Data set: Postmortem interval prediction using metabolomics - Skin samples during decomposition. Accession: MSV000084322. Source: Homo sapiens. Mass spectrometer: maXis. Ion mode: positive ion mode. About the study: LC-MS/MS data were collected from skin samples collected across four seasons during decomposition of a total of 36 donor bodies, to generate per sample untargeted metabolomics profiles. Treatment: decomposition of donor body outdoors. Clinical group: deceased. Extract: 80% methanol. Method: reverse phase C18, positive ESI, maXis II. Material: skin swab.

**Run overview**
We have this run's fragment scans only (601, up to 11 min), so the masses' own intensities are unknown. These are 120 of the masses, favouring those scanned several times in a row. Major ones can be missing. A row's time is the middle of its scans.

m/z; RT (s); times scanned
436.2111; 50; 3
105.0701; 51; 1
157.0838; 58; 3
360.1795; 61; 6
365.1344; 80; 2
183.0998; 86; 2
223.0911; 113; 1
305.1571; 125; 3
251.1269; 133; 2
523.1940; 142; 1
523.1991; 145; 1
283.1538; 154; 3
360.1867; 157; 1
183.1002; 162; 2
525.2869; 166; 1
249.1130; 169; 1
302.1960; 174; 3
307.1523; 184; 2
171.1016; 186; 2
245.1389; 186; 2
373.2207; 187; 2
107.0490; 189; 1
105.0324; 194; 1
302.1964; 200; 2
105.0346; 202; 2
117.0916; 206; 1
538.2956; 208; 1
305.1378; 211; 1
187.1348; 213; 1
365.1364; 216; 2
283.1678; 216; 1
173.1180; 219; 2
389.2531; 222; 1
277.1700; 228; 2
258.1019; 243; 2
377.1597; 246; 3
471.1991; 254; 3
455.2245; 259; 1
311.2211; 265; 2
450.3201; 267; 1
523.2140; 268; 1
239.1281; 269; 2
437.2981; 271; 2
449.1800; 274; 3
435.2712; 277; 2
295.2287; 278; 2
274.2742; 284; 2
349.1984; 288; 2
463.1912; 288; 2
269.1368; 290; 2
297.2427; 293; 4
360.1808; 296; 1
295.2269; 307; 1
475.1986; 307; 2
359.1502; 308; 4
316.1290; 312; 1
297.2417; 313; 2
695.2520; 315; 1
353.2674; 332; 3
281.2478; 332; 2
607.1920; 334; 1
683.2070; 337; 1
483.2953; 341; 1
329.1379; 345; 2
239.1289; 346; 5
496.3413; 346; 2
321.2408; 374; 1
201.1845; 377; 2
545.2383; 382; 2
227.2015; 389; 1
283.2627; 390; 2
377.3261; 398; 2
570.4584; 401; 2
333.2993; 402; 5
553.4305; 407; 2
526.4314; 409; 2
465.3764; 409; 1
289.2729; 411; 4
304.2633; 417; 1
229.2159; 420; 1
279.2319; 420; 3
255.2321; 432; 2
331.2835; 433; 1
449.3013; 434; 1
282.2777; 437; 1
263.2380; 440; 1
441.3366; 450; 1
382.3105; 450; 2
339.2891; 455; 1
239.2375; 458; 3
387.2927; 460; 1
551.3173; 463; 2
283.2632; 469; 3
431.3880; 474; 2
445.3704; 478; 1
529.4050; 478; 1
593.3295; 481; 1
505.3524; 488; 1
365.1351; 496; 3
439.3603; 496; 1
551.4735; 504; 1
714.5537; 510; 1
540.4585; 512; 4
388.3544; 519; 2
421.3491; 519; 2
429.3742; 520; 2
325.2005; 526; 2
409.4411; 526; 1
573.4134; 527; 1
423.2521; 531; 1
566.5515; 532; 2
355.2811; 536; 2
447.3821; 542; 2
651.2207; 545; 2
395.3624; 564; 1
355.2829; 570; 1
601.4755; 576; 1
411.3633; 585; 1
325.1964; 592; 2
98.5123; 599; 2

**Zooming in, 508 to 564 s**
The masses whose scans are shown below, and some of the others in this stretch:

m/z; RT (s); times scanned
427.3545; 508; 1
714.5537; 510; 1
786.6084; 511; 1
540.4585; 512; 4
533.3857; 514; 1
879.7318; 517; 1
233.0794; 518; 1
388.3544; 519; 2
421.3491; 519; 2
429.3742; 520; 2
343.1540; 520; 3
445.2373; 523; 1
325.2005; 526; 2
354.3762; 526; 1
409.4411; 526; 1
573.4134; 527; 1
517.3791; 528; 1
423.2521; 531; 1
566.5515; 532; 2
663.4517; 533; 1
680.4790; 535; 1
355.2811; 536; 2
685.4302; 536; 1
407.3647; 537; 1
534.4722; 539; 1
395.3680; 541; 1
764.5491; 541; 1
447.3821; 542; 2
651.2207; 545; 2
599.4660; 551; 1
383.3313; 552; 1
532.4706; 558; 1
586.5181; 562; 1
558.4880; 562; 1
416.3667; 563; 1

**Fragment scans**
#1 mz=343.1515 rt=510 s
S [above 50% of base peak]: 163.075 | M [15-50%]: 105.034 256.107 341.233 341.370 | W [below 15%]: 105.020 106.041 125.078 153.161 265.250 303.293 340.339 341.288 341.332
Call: Tentatively Di(propylene glycol) dibenzoate, CC(COCC(C)OC(=O)c1ccccc1)OC(=O)c1ccccc1 (C20H22O5, [M+H]+). (p = 0.70).
Ranked candidates for C20H22O5 [M+H]+: Di(propylene glycol) dibenzoate, CC(COCC(C)OC(=O)c1ccccc1)OC(=O)c1ccccc1 (0.70); none of these (0.30)
Assigned peaks: 105.020 C3H5O4+; 105.034 C7H5O+; 163.075 C10H11O2+

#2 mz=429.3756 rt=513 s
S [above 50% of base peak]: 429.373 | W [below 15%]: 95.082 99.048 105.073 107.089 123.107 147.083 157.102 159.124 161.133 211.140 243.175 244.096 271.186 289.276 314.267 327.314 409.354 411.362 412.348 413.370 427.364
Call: Best ion formula, uncertain: C29H49O2+. A better scan would help confirm this.

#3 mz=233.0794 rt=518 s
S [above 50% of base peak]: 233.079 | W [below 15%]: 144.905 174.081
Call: Best ion formula, uncertain: C11H14NaO4+. A better scan would help confirm this.

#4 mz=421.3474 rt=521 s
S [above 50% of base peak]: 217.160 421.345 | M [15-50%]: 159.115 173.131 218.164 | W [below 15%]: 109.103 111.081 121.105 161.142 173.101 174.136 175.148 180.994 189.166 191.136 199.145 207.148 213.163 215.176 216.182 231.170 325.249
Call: Ion formula C30H45O+; adduct and structure open. A better scan would help confirm this. (p = 0.91).
Assigned peaks: 109.103 C8H13+; 111.081 C7H11O+; 173.131 C13H17+; 175.148 C13H19+; 189.166 C14H21+; 213.163 C16H21+; 217.160 C15H21O+; 421.345 precursor

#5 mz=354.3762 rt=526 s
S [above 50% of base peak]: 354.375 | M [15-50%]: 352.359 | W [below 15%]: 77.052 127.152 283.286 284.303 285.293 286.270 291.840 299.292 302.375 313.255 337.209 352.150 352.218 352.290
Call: Best ion formula, uncertain: C23H48NO+. A better scan would help confirm this.

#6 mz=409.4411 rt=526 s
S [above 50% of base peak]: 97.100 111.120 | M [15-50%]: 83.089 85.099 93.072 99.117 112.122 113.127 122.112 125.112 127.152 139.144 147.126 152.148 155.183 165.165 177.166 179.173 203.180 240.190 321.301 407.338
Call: Small ions: 165.165 C12H21+, 147.126 C5H15N4O+, 99.117 C7H15+, 97.100 C7H13+.

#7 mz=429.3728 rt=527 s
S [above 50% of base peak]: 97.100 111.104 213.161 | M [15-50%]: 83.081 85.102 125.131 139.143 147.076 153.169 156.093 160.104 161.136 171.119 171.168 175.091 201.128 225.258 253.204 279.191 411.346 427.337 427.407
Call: Best ion formula, uncertain: C29H49O2+. Much of the strong signal is not assigned to this ion.

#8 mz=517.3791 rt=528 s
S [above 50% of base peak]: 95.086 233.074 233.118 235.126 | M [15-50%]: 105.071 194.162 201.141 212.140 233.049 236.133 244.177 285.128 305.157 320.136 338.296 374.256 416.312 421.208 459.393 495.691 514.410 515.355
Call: Best ion formula, uncertain: C30H54NaO5+. A better scan would help confirm this.

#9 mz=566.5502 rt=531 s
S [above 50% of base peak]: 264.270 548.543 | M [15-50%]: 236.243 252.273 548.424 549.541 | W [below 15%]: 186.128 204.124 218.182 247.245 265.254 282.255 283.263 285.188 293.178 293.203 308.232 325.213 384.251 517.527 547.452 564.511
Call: Tentatively the lipid Cer 36:1;O2 (C36H71NO3, [M+H]+). (p = 0.64).
Assigned peaks: 264.270 C18H34N+; 265.254 C18H33O+; 283.263 C18H35O2+; 548.543 C36H70NO2+ loss of H2O

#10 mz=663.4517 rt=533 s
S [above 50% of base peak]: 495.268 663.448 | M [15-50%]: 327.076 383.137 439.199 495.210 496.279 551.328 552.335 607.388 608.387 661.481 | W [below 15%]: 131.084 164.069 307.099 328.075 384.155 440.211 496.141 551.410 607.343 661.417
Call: C42H64O4P+; most likely C42H63O4P as [M+H]+. No structure assigned. (p = 0.79).
Ranked candidates for C42H63O4P [M+H]+: Tris(2,4-di-tert-butylphenyl)phosphate, CC(C)(C)c1ccc(OP(=O)(Oc2ccc(C(C)(C)C)cc2C(C)(C)C)Oc2ccc(C(C)(C)C)cc2C(C)(C)C)c(C(C)(C)C)c1 (0.31); tris(2,6-ditert-butylphenyl) phosphate, CC(C)(C)c1cccc(C(C)(C)C)c1OP(=O)(Oc1c(C(C)(C)C)cccc1C(C)(C)C)Oc1c(C(C)(C)C)cccc1C(C)(C)C (0.05); none of these (0.64)
Assigned peaks: 131.084 C10H11+; 327.076 C18H16O4P+; 383.137 C22H24O4P+; 439.199 C26H32O4P+; 495.268 C30H40O4P+; 551.328 C34H48O4P+; 607.388 C38H56O4P+ loss of C4H8; 663.448 precursor

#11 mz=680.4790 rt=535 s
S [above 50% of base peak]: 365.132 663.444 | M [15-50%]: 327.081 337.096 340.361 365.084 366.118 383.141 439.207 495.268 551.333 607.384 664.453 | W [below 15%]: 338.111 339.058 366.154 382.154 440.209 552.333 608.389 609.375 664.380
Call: Appears at about the same time as scan 10, and together they fit one molecule, C42H63O4P, as [M+H]+ there and [M+NH4]+ here. So this ion is probably C42H67NO4P+.

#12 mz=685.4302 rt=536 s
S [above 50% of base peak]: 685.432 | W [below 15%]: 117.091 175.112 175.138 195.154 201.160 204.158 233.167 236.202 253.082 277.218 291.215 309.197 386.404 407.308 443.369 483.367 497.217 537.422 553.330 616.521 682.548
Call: Appears at about the same time as scan 10, and the two masses fit one molecule, C42H63O4P, as [M+H]+ there and [M+Na]+ here. So this ion is probably C42H63NaO4P+.

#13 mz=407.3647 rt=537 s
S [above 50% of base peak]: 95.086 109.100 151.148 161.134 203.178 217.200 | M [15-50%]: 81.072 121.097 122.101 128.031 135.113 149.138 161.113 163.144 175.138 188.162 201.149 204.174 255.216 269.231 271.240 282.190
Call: Small ions: 149.138 C5H17N4O+, 95.086 C7H11+, 81.072 C6H9+.

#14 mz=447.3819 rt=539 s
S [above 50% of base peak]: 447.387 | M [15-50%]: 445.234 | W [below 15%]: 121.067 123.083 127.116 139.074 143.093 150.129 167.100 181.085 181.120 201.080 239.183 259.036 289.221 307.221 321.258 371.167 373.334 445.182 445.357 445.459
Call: Small ions: 150.129 C10H16N+.

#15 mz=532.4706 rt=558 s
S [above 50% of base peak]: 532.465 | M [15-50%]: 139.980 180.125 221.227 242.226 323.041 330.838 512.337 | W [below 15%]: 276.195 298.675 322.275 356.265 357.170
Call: Best ion formula, uncertain: C32H63NNaO3+. This ion alone may not settle the call.

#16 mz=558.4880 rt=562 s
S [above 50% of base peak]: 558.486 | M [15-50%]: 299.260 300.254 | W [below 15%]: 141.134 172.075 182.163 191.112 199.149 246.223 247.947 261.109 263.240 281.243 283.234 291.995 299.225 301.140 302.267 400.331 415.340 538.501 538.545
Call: Ion formula C34H65NNaO3+; adduct and structure open. This ion alone may not settle the call.

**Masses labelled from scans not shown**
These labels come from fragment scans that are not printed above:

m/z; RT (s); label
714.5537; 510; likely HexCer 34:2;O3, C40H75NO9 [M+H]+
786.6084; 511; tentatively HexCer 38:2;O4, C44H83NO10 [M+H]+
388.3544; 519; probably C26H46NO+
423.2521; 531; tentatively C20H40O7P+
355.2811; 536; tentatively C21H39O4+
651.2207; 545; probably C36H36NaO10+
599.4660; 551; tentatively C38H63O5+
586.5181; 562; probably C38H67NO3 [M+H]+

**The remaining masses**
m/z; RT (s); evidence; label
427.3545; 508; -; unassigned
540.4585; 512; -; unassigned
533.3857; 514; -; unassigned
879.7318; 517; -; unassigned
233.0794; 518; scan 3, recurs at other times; tentatively C11H14NaO4+ (perhaps background, or a peak's tail)
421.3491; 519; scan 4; probably C30H45O+
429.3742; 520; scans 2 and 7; tentatively C29H49O2+
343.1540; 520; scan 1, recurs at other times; tentatively Di(propylene glycol) dibenzoate, C20H22O5 [M+H]+, usually a lab contaminant (perhaps background, or a peak's tail)
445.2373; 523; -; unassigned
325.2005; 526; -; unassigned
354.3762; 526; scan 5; tentatively C23H48NO+
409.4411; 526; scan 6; unassigned
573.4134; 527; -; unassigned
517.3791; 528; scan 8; tentatively C30H54NaO5+
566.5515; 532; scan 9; tentatively Cer 36:1;O2, C36H71NO3 [M+H]+
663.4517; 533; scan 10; probably C42H63O4P [M+H]+
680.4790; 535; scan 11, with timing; probably [M+NH4]+ of the molecule that gives 663.4517 (C42H63O4P)
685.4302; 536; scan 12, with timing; probably [M+Na]+ of the molecule that gives 663.4517 (C42H63O4P)
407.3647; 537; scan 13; unassigned
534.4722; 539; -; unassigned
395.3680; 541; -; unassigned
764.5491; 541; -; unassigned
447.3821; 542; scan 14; unassigned
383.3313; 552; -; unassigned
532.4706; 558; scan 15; tentatively C32H63NNaO3+
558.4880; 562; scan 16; probably C34H65NNaO3+
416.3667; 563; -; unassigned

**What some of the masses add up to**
- At 533 s, 3 masses probably come from one molecule, C42H63O4P: 663.4517 [M+H]+, 685.4302 [M+Na]+ and 680.4790 [M+NH4]+.